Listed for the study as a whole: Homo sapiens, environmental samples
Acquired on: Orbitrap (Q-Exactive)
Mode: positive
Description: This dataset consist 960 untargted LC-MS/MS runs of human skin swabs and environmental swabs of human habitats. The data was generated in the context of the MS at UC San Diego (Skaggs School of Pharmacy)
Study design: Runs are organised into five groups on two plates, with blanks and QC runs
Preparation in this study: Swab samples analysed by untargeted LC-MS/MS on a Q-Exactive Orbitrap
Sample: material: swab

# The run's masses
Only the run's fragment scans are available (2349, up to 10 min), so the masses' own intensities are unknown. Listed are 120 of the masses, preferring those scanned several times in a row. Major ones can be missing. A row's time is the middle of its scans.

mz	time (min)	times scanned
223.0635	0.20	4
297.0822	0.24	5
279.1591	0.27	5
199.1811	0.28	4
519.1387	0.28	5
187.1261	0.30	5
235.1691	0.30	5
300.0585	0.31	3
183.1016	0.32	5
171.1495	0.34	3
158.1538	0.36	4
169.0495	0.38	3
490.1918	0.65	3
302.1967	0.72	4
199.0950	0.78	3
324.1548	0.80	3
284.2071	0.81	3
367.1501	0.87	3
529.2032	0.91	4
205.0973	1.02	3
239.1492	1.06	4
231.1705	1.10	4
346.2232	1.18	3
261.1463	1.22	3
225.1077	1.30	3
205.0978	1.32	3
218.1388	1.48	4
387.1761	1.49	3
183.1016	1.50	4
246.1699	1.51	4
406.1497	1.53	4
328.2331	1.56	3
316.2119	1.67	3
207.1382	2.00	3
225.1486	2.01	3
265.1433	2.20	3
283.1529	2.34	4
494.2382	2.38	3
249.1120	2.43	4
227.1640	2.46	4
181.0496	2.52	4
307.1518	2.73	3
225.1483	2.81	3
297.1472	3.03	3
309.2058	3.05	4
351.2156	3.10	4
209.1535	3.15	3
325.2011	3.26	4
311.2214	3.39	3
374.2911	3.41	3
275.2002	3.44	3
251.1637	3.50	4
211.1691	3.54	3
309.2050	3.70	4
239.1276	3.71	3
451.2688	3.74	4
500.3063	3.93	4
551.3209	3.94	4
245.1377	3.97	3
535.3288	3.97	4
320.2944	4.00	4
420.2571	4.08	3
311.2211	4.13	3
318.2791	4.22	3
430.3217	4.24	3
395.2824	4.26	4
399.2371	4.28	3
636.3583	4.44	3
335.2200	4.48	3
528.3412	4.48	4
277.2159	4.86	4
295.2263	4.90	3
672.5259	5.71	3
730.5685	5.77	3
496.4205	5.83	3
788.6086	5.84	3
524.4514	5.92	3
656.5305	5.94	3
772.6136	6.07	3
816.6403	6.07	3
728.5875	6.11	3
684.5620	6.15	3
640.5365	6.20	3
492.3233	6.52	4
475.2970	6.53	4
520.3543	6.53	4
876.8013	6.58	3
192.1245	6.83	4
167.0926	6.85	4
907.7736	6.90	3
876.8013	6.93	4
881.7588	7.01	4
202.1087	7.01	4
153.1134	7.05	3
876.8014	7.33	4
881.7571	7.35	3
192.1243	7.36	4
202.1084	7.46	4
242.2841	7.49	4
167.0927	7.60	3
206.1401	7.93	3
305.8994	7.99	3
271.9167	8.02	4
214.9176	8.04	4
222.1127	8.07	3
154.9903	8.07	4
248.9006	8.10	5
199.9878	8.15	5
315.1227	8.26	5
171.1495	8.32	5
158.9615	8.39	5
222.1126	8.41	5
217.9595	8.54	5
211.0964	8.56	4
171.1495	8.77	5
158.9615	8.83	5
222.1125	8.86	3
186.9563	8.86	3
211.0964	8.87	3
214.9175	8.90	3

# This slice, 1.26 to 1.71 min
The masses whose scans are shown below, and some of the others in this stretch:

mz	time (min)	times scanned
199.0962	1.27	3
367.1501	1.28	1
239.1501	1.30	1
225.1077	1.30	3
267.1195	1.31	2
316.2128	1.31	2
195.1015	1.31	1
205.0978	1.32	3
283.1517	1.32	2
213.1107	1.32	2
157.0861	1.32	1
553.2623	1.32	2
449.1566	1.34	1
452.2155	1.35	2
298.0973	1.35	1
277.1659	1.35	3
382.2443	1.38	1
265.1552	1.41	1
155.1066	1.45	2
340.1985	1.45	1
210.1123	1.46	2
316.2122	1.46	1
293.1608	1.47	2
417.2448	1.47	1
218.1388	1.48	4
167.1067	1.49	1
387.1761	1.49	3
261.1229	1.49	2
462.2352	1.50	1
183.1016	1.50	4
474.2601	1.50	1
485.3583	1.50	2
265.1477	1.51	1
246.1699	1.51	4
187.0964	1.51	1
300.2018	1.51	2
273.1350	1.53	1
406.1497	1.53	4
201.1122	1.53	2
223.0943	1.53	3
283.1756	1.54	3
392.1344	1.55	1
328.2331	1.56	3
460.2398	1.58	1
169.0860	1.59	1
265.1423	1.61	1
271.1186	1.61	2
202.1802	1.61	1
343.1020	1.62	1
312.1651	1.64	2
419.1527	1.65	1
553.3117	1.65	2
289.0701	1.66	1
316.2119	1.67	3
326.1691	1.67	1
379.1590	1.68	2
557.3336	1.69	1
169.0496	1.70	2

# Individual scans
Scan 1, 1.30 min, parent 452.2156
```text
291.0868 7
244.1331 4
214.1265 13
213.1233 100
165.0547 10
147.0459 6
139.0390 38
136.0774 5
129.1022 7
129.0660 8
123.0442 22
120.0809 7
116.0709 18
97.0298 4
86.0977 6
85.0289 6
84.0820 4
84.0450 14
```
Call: C20H30N5O7+; most likely C20H29N5O7 as [M+H]+. No structure assigned.
Annotated peaks: 84.0450 = C4H6NO+; 85.0289 = C4H5O2+; 116.0709 = C5H10NO2+; 120.0809 = C8H10N+; 123.0442 = C7H7O2+; 129.0660 = C5H9N2O2+; 129.1022 = C6H13N2O+; 139.0390 = C7H7O3+; 165.0547 = C9H9O3+; 213.1233 = C10H17N2O3+; 291.0868 = C15H15O6+
Chance of each structure for C20H29N5O7 [M+H]+: NC(=O)CCC(NC(=O)C1CCC(=O)N1)C(=O)N1CCCC1C(=O)N1CCCC1C(=O)O (in silico): 22%; none of these: 78%

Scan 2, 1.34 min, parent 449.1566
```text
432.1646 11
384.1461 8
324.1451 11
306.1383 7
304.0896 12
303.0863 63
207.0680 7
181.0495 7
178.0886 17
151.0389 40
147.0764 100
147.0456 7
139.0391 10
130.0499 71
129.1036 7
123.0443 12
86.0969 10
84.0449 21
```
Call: C21H25N2O9+; most likely C21H24N2O9 as [M+H]+. No structure assigned.
Annotated peaks: 84.0449 = C4H6NO+; 86.0969 = C5H12N+; 123.0443 = C7H7O2+; 130.0499 = C5H8NO3+; 139.0391 = C7H7O3+; 147.0764 = C5H11N2O3+; 151.0389 = C8H7O3+; 181.0495 = C9H9O4+; 303.0863 = C16H15O6+; 324.1451 = C16H22NO6+
Chance of each structure for C21H24N2O9 [M+H]+: NC(=O)CCC(NCc1c(O)cc(O)c2c1OC(c1ccc(O)c(O)c1)C(O)C2)C(=O)O (in silico): 15%; none of these: 85%

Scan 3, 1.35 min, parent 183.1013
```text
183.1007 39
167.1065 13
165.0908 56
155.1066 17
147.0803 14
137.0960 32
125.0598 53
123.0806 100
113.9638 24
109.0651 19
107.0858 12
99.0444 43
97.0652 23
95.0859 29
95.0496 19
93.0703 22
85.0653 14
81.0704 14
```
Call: The ion is C10H15O3+.
Annotated peaks: 81.0704 = C6H9+; 85.0653 = C5H9O+ (loss of C5H6O2); 93.0703 = C7H9+ (loss of C3H6O3); 95.0496 = C6H7O+ (loss of C4H8O2); 95.0859 = C7H11+ (loss of C3H4O3); 97.0652 = C6H9O+ (loss of C4H6O2); 99.0444 = C5H7O2+ (loss of C5H8O); 107.0858 = C8H11+ (loss of C2H4O3); 109.0651 = C7H9O+ (loss of C3H6O2); 123.0806 = C8H11O+ (loss of C2H4O2); 125.0598 = C7H9O2+ (loss of C3H6O); 137.0960 = C9H13O+ (loss of CH2O2); 147.0803 = C10H11O+ (loss of 2 H2O); 155.1066 = C9H15O2+ (loss of CO); 165.0908 = C10H13O2+ (loss of H2O); 183.1007 = C10H15O3+ precursor

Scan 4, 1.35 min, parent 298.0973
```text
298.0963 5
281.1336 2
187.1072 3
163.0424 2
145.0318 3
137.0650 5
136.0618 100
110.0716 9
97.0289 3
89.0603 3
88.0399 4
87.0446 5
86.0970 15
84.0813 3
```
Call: Tentatively 5'-methylthioadenosine, CSCC1OC(n2cnc3c(N)ncnc32)C(O)C1O or a related isomer (C11H15N5O3S, [M+H]+). A better scan would help confirm this.
Annotated peaks: 86.0970 = C5H12N+; 87.0446 = C4H7O2+; 88.0399 = C3H6NO2+; 110.0716 = C5H8N3+; 136.0618 = C5H6N5+; 298.0963 = C11H16N5O3S+ precursor
Chance of each structure for C11H15N5O3S [M+H]+: 5'-methylthioadenosine, CSCC1OC(n2cnc3c(N)ncnc32)C(O)C1O: 24%; none of these: 76%

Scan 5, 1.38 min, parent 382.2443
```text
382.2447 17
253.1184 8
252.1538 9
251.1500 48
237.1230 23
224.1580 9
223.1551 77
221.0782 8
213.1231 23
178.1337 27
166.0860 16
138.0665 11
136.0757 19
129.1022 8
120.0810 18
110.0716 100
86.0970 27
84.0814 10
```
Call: C18H32N5O4+; most likely C18H31N5O4 as [M+H]+. No structure assigned.
Annotated peaks: 84.0814 = C5H10N+; 86.0970 = C5H12N+; 110.0716 = C5H8N3+; 120.0810 = C8H10N+; 129.1022 = C6H13N2O+; 136.0757 = C8H10NO+; 138.0665 = C6H8N3O+; 166.0860 = C9H12NO2+; 178.1337 = C10H16N3+; 213.1231 = C10H17N2O3+; 223.1551 = C11H19N4O+; 237.1230 = C12H17N2O3+; 251.1500 = C12H19N4O2+; 253.1184 = C12H17N2O4+; 382.2447 = C18H32N5O4+ precursor
Chance of each structure for C18H31N5O4 [M+H]+: CC(C)CC(NC(=O)C(CC(C)C)NC(=O)C(N)Cc1cnc[nH]1)C(=O)O: 16%; CCC(C)C(NC(=O)C(CC(C)C)NC(=O)C(N)Cc1cnc[nH]1)C(=O)O: 8%; CCC(C)C(NC(=O)C(NC(=O)C(N)Cc1cnc[nH]1)C(C)CC)C(=O)O: 8%; CCC(C)C(NC(=O)C(N)Cc1cnc[nH]1)C(=O)NC(CC(C)C)C(=O)O: 6%; none of these: 62%

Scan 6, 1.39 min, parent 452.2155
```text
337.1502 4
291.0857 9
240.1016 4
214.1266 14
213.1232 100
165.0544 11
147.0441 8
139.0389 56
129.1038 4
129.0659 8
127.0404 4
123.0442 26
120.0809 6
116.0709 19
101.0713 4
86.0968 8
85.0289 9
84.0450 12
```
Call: C20H30N5O7+; most likely C20H29N5O7 as [M+H]+. No structure assigned.
Annotated peaks: 84.0450 = C4H6NO+; 85.0289 = C4H5O2+; 86.0968 = C5H12N+; 101.0713 = C4H9N2O+; 116.0709 = C5H10NO2+; 120.0809 = C8H10N+; 123.0442 = C7H7O2+; 129.0659 = C5H9N2O2+; 139.0389 = C7H7O3+; 147.0441 = C9H7O2+; 165.0544 = C9H9O3+; 213.1232 = C10H17N2O3+; 291.0857 = C15H15O6+; 337.1502 = C15H21N4O5+
Chance of each structure for C20H29N5O7 [M+H]+: NC(=O)CCC(NC(=O)C1CCC(=O)N1)C(=O)N1CCCC1C(=O)N1CCCC1C(=O)O (in silico): 13%; none of these: 87%

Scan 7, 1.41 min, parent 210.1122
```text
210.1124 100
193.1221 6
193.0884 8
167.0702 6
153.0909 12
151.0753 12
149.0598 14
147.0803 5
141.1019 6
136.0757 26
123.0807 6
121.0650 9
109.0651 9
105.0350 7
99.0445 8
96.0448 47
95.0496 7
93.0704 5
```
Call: C11H16NO3+; most likely C11H15NO3 as [M+H]+. No structure assigned.
Annotated peaks: 93.0704 = C7H9+; 95.0496 = C6H7O+; 96.0448 = C5H6NO+; 99.0445 = C5H7O2+; 109.0651 = C7H9O+; 121.0650 = C8H9O+ (loss of C3H7NO2); 123.0807 = C8H11O+ (loss of C3H5NO2); 136.0757 = C8H10NO+ (loss of C3H6O2); 147.0803 = C10H11O+ (loss of CH5NO2); 149.0598 = C9H9O2+ (loss of C2H7NO); 151.0753 = C9H11O2+ (loss of C2H5NO); 153.0909 = C9H13O2+ (loss of C2H3NO); 167.0702 = C9H11O3+ (loss of C2H5N); 210.1124 = C11H16NO3+ precursor

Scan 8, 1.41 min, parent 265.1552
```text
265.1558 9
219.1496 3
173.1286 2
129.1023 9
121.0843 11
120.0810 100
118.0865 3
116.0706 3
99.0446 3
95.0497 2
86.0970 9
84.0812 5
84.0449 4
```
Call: [M+H]+ of C14H20N2O3; probably Phenylalanylvaline, CC(C)C(NC(=O)C(N)Cc1ccccc1)C(=O)O or a near isomer. Likely class: Carboxylic acids and derivatives.
Annotated peaks: 84.0812 = C5H10N+; 86.0970 = C5H12N+; 120.0810 = C8H10N+; 129.1023 = C6H13N2O+; 265.1558 = C14H21N2O3+ precursor

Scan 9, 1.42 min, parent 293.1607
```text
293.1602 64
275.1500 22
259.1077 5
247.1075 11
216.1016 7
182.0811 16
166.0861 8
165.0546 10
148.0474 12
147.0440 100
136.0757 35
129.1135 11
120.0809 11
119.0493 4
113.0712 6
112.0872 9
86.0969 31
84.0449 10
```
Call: C14H21N4O3+; most likely C14H20N4O3 as [M+H]+. No structure assigned.
Annotated peaks: 84.0449 = C4H6NO+; 86.0969 = C5H12N+; 112.0872 = C5H10N3+; 113.0712 = C5H9N2O+; 119.0493 = C8H7O+; 120.0809 = C8H10N+; 129.1135 = C5H13N4+; 136.0757 = C8H10NO+; 147.0440 = C9H7O2+; 165.0546 = C9H9O3+; 166.0861 = C9H12NO2+; 182.0811 = C9H12NO3+; 216.1016 = C13H14NO2+ (loss of CH7N3O); 247.1075 = C13H15N2O3+ (loss of CH6N2); 275.1500 = C14H19N4O2+ (loss of H2O); 293.1602 = C14H21N4O3+ precursor
Chance of each structure for C14H20N4O3 [M+H]+: N=C(N)NCC(O)CCNC(=O)C=Cc1ccc(O)cc1: 33%; NC(N)=NCCC(O)CNC(=O)C=Cc1ccc(O)cc1: 16%; none of these: 51%

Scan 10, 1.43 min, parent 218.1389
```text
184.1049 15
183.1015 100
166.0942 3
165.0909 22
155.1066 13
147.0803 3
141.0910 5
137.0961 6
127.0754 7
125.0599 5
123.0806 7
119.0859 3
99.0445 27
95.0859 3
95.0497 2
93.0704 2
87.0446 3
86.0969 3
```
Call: C10H20NO4+; most likely C10H16O4 as [M+NH4]+. No structure assigned.
Annotated peaks: 99.0445 = C5H7O2+; 123.0806 = C8H11O+; 125.0599 = C7H9O2+; 127.0754 = C7H11O2+ (loss of C3H9NO2); 137.0961 = C9H13O+; 141.0910 = C8H13O2+ (loss of C2H7NO2); 155.1066 = C9H15O2+ (loss of CH5NO2); 165.0909 = C10H13O2+ (loss of 2 H2O + NH3); 183.1015 = C10H15O3+ (loss of H2O + NH3)
Chance of each structure for C10H16O4 [M+NH4]+: 6,9-dioxo-decanoic acid, CC(=O)CCC(=O)CCCCC(=O)O: 18%; none of these: 82%

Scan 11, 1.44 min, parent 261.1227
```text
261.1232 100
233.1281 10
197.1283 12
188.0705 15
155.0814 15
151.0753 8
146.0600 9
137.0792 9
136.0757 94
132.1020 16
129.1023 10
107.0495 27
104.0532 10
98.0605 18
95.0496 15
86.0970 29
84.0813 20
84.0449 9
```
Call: Tentatively cyclo(tyrosyl-prolyl), O=C1NC(Cc2ccc(O)cc2)C(=O)N2CCCC12 or a related isomer (C14H16N2O3, [M+H]+). Likely class: Carboxylic acids and derivatives.
Annotated peaks: 84.0449 = C4H6NO+; 84.0813 = C5H10N+; 86.0970 = C5H12N+; 95.0496 = C6H7O+; 98.0605 = C5H8NO+; 107.0495 = C7H7O+; 129.1023 = C6H13N2O+; 136.0757 = C8H10NO+; 146.0600 = C9H8NO+; 151.0753 = C9H11O2+; 155.0814 = C7H11N2O2+; 188.0705 = C11H10NO2+ (loss of C3H7NO); 233.1281 = C13H17N2O2+ (loss of CO); 261.1232 = C14H17N2O3+ precursor

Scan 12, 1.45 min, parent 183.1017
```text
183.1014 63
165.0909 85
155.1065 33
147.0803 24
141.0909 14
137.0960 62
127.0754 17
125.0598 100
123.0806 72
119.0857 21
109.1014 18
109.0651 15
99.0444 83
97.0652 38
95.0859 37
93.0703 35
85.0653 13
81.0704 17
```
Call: Appears at about the same time as scan 10, and together they fit one molecule, C10H16O4, as [M+NH4]+ there and [M+H-H2O]+ here. So this ion is probably C10H15O3+.
Annotated peaks: 81.0704 = C6H9+; 85.0653 = C5H9O+ (loss of C5H6O2); 93.0703 = C7H9+ (loss of C3H6O3); 95.0859 = C7H11+ (loss of C3H4O3); 97.0652 = C6H9O+ (loss of C4H6O2); 99.0444 = C5H7O2+ (loss of C5H8O); 109.0651 = C7H9O+ (loss of C3H6O2); 109.1014 = C8H13+ (loss of C2H2O3); 119.0857 = C9H11+ (loss of CH2O2 + H2O); 123.0806 = C8H11O+ (loss of C2H4O2); 125.0598 = C7H9O2+ (loss of C3H6O); 127.0754 = C7H11O2+ (loss of C3H4O); 137.0960 = C9H13O+ (loss of CH2O2); 141.0909 = C8H13O2+ (loss of C2H2O); 147.0803 = C10H11O+ (loss of 2 H2O); 155.1065 = C9H15O2+ (loss of CO); 165.0909 = C10H13O2+ (loss of H2O); 183.1014 = C10H15O3+ precursor

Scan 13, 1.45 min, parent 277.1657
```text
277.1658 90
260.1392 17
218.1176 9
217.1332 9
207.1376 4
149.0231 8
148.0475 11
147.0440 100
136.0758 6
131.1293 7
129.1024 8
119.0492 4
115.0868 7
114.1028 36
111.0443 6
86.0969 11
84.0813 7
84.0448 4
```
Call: [M+H]+ of C14H20N4O2. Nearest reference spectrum Coumaroyl agmatine, NC(N)=NCCCCNC(=O)C=Cc1ccc(O)cc1; the fit is partial, so an isomer is as likely.
Annotated peaks: 114.1028 = C5H12N3+; 115.0868 = C5H11N2O+; 119.0492 = C8H7O+; 131.1293 = C5H15N4+; 147.0440 = C9H7O2+; 217.1332 = C13H17N2O+ (loss of CH4N2O); 218.1176 = C13H16NO2+ (loss of CH5N3); 260.1392 = C14H18N3O2+ (loss of NH3); 277.1658 = C14H21N4O2+ precursor

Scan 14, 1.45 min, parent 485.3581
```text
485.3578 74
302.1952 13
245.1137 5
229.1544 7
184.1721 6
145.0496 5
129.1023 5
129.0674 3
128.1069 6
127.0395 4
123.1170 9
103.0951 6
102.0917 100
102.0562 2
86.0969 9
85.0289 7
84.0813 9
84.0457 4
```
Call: [M+H]+ of C26H48N2O6; best candidate, uncertain: CC1(C)CC(OC(=O)CCC(=O)OC2CC(C)(C)N(CCO)C(C)(C)C2)CC(C)(C)N1CCO.
Annotated peaks: 84.0813 = C5H10N+; 85.0289 = C4H5O2+; 86.0969 = C5H12N+; 102.0917 = C5H12NO+; 123.1170 = C9H15+; 128.1069 = C7H14NO+; 129.1023 = C6H13N2O+; 145.0496 = C6H9O4+; 229.1544 = C11H21N2O3+; 245.1137 = C10H17N2O5+; 302.1952 = C15H28NO5+; 485.3578 = C26H49N2O6+ precursor
Chance of each structure for C26H48N2O6 [M+H]+: CC1(C)CC(OC(=O)CCC(=O)OC2CC(C)(C)N(CCO)C(C)(C)C2)CC(C)(C)N1CCO: 70%; CCON1C(C)(C)CC(OC(=O)CCC(=O)OC2CC(C)(C)N(OCC)C(C)(C)C2)CC1(C)C: 4%; none of these: 26%

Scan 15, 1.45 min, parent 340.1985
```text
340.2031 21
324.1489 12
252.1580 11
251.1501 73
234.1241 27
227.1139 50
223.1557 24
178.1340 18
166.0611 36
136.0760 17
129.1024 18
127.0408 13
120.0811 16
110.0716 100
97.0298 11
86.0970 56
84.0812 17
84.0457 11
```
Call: Tentatively CCC(C)C(N)C(=O)NC(Cc1cnc[nH]1)C(=O)NC(C)C(=O)O or a related isomer (C15H25N5O4, [M+H]+).
Annotated peaks: 84.0812 = C5H10N+; 86.0970 = C5H12N+; 110.0716 = C5H8N3+; 120.0811 = C8H10N+; 127.0408 = C9H5N+•; 129.1024 = C6H13N2O+; 136.0760 = C8H10NO+; 166.0611 = C7H8N3O2+; 178.1340 = C10H16N3+; 223.1557 = C11H19N4O+; 227.1139 = C9H15N4O3+; 234.1241 = C12H16N3O2+; 251.1501 = C12H19N4O2+ (loss of C3H7NO2); 252.1580 = C12H20N4O2+•
Chance of each structure for C15H25N5O4 [M+H]+: CCC(C)C(N)C(=O)NC(Cc1cnc[nH]1)C(=O)NC(C)C(=O)O: 9%; CC(C)CC(N)C(=O)NC(Cc1cnc[nH]1)C(=O)NC(C)C(=O)O: 5%; none of these: 86%

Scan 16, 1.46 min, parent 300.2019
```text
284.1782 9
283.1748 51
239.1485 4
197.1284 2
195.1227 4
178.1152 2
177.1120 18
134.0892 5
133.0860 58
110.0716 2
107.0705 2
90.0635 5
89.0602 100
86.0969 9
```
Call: Hexaethylene glycol, OCCOCCOCCOCCOCCOCCO; C12H26O7, [M+NH4]+. No standard was run.
Annotated peaks: 89.0602 = C4H9O2+ (piece *CCOCCO); 133.0860 = C6H13O3+ (piece *CCOCCOCCO); 283.1748 = C12H27O7+ (loss of NH3)
Chance of each structure for C12H26O7 [M+NH4]+: Hexaethylene glycol, OCCOCCOCCOCCOCCOCCO: 93%; none of these: 7%

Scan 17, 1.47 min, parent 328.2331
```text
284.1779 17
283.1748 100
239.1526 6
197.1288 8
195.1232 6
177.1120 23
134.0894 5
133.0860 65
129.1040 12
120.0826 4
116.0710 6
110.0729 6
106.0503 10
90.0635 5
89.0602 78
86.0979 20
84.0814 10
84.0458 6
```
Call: C14H34NO7+; most likely C14H30O7 as [M+NH4]+. No structure assigned.
Annotated peaks: 89.0602 = C4H9O2+; 133.0860 = C6H13O3+; 177.1120 = C8H17O4+; 195.1232 = C8H19O5+; 283.1748 = C12H27O7+ (loss of C2H7N)
Chance of each structure for C14H30O7 [M+NH4]+: CCOCCOCCOCCOCCOCCOCCO: 12%; CCC(O)COCCOCCOCCOCCOCCO: 3%; none of these: 85%

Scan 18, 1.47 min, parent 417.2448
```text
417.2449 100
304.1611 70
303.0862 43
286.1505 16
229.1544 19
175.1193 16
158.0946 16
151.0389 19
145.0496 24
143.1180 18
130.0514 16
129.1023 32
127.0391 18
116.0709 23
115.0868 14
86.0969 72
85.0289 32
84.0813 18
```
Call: C17H33N6O6+; most likely C17H32N6O6 as [M+H]+. No structure assigned.
Annotated peaks: 84.0813 = C5H10N+; 85.0289 = C4H5O2+; 86.0969 = C5H12N+; 115.0868 = C5H11N2O+; 116.0709 = C5H10NO2+; 127.0391 = C6H7O3+; 129.1023 = C6H13N2O+; 143.1180 = C7H15N2O+; 145.0496 = C6H9O4+; 151.0389 = C8H7O3+; 175.1193 = C6H15N4O2+; 229.1544 = C11H21N2O3+; 286.1505 = C11H20N5O4+; 304.1611 = C11H22N5O5+; 417.2449 = C17H33N6O6+ precursor
Chance of each structure for C17H32N6O6 [M+H]+: isoleucylglutamylarginine, CCC(C)C(N)C(=O)NC(CCC(=O)O)C(=O)NC(CCCN=C(N)N)C(=O)O: 14%; Ile-Arg-Glu, CCC(C)C(N)C(=O)NC(CCCN=C(N)N)C(=O)NC(CCC(=O)O)C(=O)O: 9%; Leu-Arg-Glu, CC(C)CC(N)C(=O)NC(CCCN=C(N)N)C(=O)NC(CCC(=O)O)C(=O)O: 4%; CCC(C)C(N)C(=O)NC(CC(=O)OC)C(=O)NC(CCCN=C(N)N)C(=O)O (in silico): 3%; CCC(C)C(N)C(=O)NC(C(=O)NC(CCCN=C(N)N)C(=O)O)C(C)C(=O)O (in silico): 3%; none of these: 67%

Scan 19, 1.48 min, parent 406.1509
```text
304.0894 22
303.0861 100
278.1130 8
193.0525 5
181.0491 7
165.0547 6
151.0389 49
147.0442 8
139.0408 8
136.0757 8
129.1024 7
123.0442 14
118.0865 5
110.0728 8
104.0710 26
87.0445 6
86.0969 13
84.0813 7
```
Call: C20H24NO8+; most likely C20H23NO8 as [M+H]+. No structure assigned.
Annotated peaks: 84.0813 = C5H10N+; 86.0969 = C5H12N+; 87.0445 = C4H7O2+; 104.0710 = C4H10NO2+; 118.0865 = C5H12NO2+; 123.0442 = C7H7O2+; 136.0757 = C8H10NO+; 147.0442 = C9H7O2+; 151.0389 = C8H7O3+; 165.0547 = C9H9O3+; 181.0491 = C9H9O4+; 303.0861 = C16H15O6+
Chance of each structure for C20H23NO8 [M+H]+: O=C(O)CCCNCc1c(O)cc(O)c2c1OC(c1ccc(O)c(O)c1)C(O)C2 (in silico): 20%; none of these: 80%

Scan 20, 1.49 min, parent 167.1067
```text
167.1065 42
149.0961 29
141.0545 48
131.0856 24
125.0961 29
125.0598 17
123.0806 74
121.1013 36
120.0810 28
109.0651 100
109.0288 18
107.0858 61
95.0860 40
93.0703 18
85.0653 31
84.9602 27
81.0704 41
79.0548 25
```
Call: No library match. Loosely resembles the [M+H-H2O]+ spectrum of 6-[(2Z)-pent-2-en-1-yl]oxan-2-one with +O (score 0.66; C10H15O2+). Ranked ion formulas (unconfirmed): C10H15O2+ 0.89. Under C10H15O2+: assigned product ions: 149.0961 C10H13O+, 131.0856 C10H11+, 125.0961 C8H13O+, 125.0598 C7H9O2+, 123.0806 C8H11O+, 121.1013 C9H13+, 109.0651 C7H9O+, 109.0288 C6H5O2+, 107.0858 C8H11+, 95.0860 C7H11+, 93.0703 C7H9+, 85.0653 C5H9O+, 81.0704 C6H9+, 79.0548 C6H7+. Mass differences fit H2O to 149.0961, C2H2O to 125.0961, CH2O2 to 121.1013, C2H4O2 to 107.0858.

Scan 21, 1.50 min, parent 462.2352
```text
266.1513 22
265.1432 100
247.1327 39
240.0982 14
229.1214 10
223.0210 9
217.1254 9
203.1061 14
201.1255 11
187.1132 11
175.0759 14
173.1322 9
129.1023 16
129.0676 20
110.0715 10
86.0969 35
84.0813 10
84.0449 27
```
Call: Tentative composition C21H36NO10+. A better scan would help confirm this.
Annotated peaks: 173.1322 = C13H17+; 175.0759 = C11H11O2+; 203.1061 = C13H15O2+; 229.1214 = C15H17O2+; 247.1327 = C15H19O3+; 265.1432 = C15H21O4+; 266.1513 = C15H22O4+•

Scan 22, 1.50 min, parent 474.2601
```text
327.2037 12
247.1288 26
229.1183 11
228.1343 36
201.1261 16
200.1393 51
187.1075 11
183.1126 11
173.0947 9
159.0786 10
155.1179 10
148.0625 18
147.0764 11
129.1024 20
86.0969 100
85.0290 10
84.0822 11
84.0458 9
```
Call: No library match. Ranked ion formulas (unconfirmed): C25H36N3O6+ 0.36. By mass alone: 147.0764 C5H11N2O3+, 129.1024 C6H13N2O+, 86.0969 C5H12N+, 85.0290 C4H5O2+.

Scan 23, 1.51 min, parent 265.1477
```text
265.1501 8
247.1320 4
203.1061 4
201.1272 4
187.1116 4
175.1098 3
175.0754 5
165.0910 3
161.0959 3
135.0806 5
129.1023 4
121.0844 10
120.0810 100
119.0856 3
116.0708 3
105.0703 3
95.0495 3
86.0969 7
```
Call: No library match. No formula scored well. By mass alone: 120.0810 C8H10N+, 86.0969 C5H12N+.

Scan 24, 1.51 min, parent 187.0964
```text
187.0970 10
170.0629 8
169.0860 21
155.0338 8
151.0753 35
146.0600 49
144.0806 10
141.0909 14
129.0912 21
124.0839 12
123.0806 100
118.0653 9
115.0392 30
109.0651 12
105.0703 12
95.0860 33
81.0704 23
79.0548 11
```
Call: C9H15O4+; most likely C9H14O4 as [M+H]+. No structure assigned.
Annotated peaks: 79.0548 = C6H7+; 81.0704 = C6H9+; 95.0860 = C7H11+ (loss of C2H4O4); 105.0703 = C8H9+; 109.0651 = C7H9O+ (loss of C2H6O3); 115.0392 = C5H7O3+ (loss of C4H8O); 123.0806 = C8H11O+ (loss of CH2O2 + H2O); 129.0912 = C7H13O2+ (loss of C2H2O2); 141.0909 = C8H13O2+ (loss of CH2O2); 151.0753 = C9H11O2+ (loss of 2 H2O); 169.0860 = C9H13O3+ (loss of H2O); 187.0970 = C9H15O4+ precursor

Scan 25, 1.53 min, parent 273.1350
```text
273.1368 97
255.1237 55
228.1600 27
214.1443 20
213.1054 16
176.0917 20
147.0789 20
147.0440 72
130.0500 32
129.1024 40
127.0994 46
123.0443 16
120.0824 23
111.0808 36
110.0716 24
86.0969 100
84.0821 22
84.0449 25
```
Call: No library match. Ranked ion formulas (unconfirmed): C14H17N4O2+ 0.81. If right, neutral C14H16N4O2, [M+H]+. Under C14H17N4O2+: peaks explained: 255.1237 C14H15N4O+, 147.0440 C9H7O2+, 129.1024 C6H13N2O+, 123.0443 C7H7O2+, 111.0808 C7H11O+, 110.0716 C5H8N3+, 86.0969 C5H12N+, 84.0449 C4H6NO+. Mass differences fit H2O to 255.1237.

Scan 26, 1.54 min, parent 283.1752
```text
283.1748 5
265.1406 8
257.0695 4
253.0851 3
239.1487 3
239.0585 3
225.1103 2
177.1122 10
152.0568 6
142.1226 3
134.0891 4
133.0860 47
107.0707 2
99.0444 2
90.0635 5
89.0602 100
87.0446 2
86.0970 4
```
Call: Comes out with scan 16, and together they fit one molecule, C12H26O7, as [M+NH4]+ there and [M+H]+ here. [M+H]+ of C12H26O7, probably Hexaethylene glycol, OCCOCCOCCOCCOCCOCCO. Likely class: Organooxygen compounds.
Annotated peaks: 89.0602 = C4H9O2+ (piece *CCOCCO); 133.0860 = C6H13O3+ (piece *CCOCCOCCO); 177.1122 = C8H17O4+ (piece *CCOCCOCCOCCO); 283.1748 = C12H27O7+ precursor
Chance of each structure for C12H26O7 [M+H]+: Hexaethylene glycol, OCCOCCOCCOCCOCCOCCO: 86%; none of these: 14%

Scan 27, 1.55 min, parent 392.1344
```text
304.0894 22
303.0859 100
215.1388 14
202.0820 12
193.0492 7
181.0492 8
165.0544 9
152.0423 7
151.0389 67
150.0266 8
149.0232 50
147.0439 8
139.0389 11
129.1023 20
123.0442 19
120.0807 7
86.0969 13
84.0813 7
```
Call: C19H22NO8+; most likely C19H18O8 as [M+NH4]+. No structure assigned.
Annotated peaks: 123.0442 = C7H7O2+; 139.0389 = C7H7O3+; 147.0439 = C9H7O2+; 149.0232 = C8H5O3+; 151.0389 = C8H7O3+; 165.0544 = C9H9O3+; 181.0492 = C9H9O4+; 193.0492 = C10H9O4+; 303.0859 = C16H15O6+ (loss of C3H7NO2)

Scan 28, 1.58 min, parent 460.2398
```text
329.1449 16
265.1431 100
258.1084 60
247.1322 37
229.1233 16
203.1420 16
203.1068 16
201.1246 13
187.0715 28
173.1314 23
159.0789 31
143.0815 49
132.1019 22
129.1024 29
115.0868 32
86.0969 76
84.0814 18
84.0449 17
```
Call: Tentative composition C19H34N5O8+. The call may need more than this one scan.
Annotated peaks: 84.0449 = C4H6NO+; 84.0814 = C5H10N+; 86.0969 = C5H12N+; 115.0868 = C5H11N2O+; 129.1024 = C6H13N2O+; 132.1019 = C6H14NO2+; 143.0815 = C6H11N2O2+; 159.0789 = C9H9N3+•; 187.0715 = C7H11N2O4+; 203.1068 = C13H15O2+; 203.1420 = C12H17N3+•; 229.1233 = C15H17O2+; 247.1322 = C15H19O3+; 258.1084 = C10H16N3O5+; 265.1431 = C15H21O4+; 329.1449 = C13H21N4O6+

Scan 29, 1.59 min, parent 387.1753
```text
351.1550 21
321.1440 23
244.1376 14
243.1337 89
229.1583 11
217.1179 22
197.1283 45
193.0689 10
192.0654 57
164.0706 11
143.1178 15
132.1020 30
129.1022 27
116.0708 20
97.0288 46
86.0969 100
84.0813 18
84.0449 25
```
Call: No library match. Ranked ion formulas (unconfirmed): C17H27N2O8+ 0.30. Mass differences fit 2 H2O to 351.1550. By mass alone: 132.1020 C6H14NO2+, 129.1022 C6H13N2O+, 116.0708 C5H10NO2+, 97.0288 C5H5O2+, 86.0969 C5H12N+, 84.0813 C5H10N+, 84.0449 C4H6NO+.

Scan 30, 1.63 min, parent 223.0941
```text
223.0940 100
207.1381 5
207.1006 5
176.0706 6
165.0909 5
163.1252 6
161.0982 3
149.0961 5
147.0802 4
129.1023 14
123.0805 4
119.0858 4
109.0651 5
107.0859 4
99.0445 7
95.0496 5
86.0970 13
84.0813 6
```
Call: Appears at about the same time as scan 10, and the two masses fit one molecule, C10H16O4, as [M+NH4]+ there and [M+Na]+ here. Going by this scan only: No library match. No formula scored well. By mass alone: 129.1023 C6H13N2O+, 123.0805 C8H11O+, 109.0651 C7H9O+, 107.0859 C8H11+, 99.0445 C5H7O2+, 95.0496 C6H7O+, 86.0970 C5H12N+, 84.0813 C5H10N+.

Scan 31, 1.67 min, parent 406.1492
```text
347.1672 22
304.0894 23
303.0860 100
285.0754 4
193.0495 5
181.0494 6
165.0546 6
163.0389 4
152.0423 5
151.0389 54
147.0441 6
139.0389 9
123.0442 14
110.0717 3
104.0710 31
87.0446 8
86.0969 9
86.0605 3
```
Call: C20H24NO8+; most likely C20H23NO8 as [M+H]+. No structure assigned.
Annotated peaks: 86.0969 = C5H12N+; 87.0446 = C4H7O2+; 104.0710 = C4H10NO2+; 123.0442 = C7H7O2+; 139.0389 = C7H7O3+; 147.0441 = C9H7O2+; 151.0389 = C8H7O3+; 165.0546 = C9H9O3+; 181.0494 = C9H9O4+; 193.0495 = C10H9O4+; 285.0754 = C16H13O5+; 303.0860 = C16H15O6+
Chance of each structure for C20H23NO8 [M+H]+: O=C(O)CCCNCc1c(O)cc(O)c2c1OC(c1ccc(O)c(O)c1)C(O)C2 (in silico): 14%; none of these: 86%

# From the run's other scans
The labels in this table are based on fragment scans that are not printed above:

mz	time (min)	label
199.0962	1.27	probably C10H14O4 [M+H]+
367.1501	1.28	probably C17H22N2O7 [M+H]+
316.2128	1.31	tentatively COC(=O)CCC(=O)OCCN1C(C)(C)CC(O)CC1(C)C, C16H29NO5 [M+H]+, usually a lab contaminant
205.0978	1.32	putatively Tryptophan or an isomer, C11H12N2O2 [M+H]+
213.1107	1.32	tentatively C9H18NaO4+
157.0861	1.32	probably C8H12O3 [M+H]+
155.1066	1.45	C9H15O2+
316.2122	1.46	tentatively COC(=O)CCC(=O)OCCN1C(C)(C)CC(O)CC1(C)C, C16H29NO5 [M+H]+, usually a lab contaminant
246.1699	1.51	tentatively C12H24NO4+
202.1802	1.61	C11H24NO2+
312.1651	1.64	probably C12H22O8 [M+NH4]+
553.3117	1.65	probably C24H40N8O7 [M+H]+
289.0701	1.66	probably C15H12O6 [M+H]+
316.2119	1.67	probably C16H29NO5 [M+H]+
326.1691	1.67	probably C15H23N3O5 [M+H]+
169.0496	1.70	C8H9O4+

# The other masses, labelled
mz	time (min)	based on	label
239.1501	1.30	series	likely a PEG-type polymer or detergent, one of a series 44.026 Da apart in neutral mass
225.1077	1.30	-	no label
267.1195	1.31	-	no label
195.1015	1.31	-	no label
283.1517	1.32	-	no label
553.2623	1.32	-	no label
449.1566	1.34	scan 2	probably C21H24N2O9 [M+H]+
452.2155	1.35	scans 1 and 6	probably C20H29N5O7 [M+H]+
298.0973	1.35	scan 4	tentatively 5'-methylthioadenosine or an isomer, C11H15N5O3S [M+H]+
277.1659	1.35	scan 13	tentatively Coumaroyl agmatine or an isomer, C14H20N4O2 [M+H]+
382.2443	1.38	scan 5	probably C18H31N5O4 [M+H]+
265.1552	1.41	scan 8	likely Phenylalanylvaline or an isomer, C14H20N2O3 [M+H]+
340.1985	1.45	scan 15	tentatively CCC(C)C(N)C(=O)NC(Cc1cnc[nH]1)C(=O)NC(C)C(=O)O or an isomer, C15H25N5O4 [M+H]+
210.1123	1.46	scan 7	probably C11H15NO3 [M+H]+
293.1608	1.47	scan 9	probably C14H20N4O3 [M+H]+
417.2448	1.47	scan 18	probably C17H32N6O6 [M+H]+
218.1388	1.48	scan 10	probably C10H16O4 [M+NH4]+
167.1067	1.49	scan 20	no label
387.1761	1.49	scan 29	no label
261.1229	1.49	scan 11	tentatively cyclo(tyrosyl-prolyl) or an isomer, C14H16N2O3 [M+H]+
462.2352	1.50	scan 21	tentatively C21H36NO10+
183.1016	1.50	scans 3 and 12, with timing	probably [M+H-H2O]+ of the molecule that gives 218.1388 (C10H16O4)
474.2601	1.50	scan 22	no label
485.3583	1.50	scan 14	tentatively CC1(C)CC(OC(=O)CCC(=O)OC2CC(C)(C)N(CCO)C(C)(C)C2)CC(C)(C)N1CCO, C26H48N2O6 [M+H]+, usually a lab contaminant
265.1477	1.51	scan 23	no label
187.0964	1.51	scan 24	probably C9H14O4 [M+H]+
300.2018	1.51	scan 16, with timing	probably [M+NH4]+ of the molecule that gives 283.1756 (likely Hexaethylene glycol), usually a lab contaminant
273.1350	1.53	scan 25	no label
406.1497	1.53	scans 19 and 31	probably C20H23NO8 [M+H]+
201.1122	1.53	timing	probably [M+H]+ of the molecule that gives 218.1388 (C10H16O4)
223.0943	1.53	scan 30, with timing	probably [M+Na]+ of the molecule that gives 218.1388 (C10H16O4)
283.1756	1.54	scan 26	likely Hexaethylene glycol, C12H26O7 [M+H]+, usually a lab contaminant
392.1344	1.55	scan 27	probably C19H18O8 [M+NH4]+
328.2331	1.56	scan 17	probably C14H30O7 [M+NH4]+
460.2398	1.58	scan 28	tentatively C19H34N5O8+
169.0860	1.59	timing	probably [M+H-H2O]+ of the molecule that gives 187.0964 (C9H14O4)
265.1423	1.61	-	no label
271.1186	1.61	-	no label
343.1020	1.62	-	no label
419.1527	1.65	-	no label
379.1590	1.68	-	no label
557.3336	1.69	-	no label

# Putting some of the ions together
- At 1.48 min, 4 masses probably come from one molecule, C10H16O4: 218.1388 [M+NH4]+, 201.1122 [M+H]+, 223.0943 [M+Na]+ and 183.1016 [M+H-H2O]+.
- At 1.51 min, 2 masses probably come from one molecule, C9H14O4: 187.0964 [M+H]+ and 169.0860 [M+H-H2O]+.
- At 1.54 min, 2 masses probably come from one molecule, likely Hexaethylene glycol (C12H26O7), usually a lab contaminant: 283.1756 [M+H]+ and 300.2018 [M+NH4]+.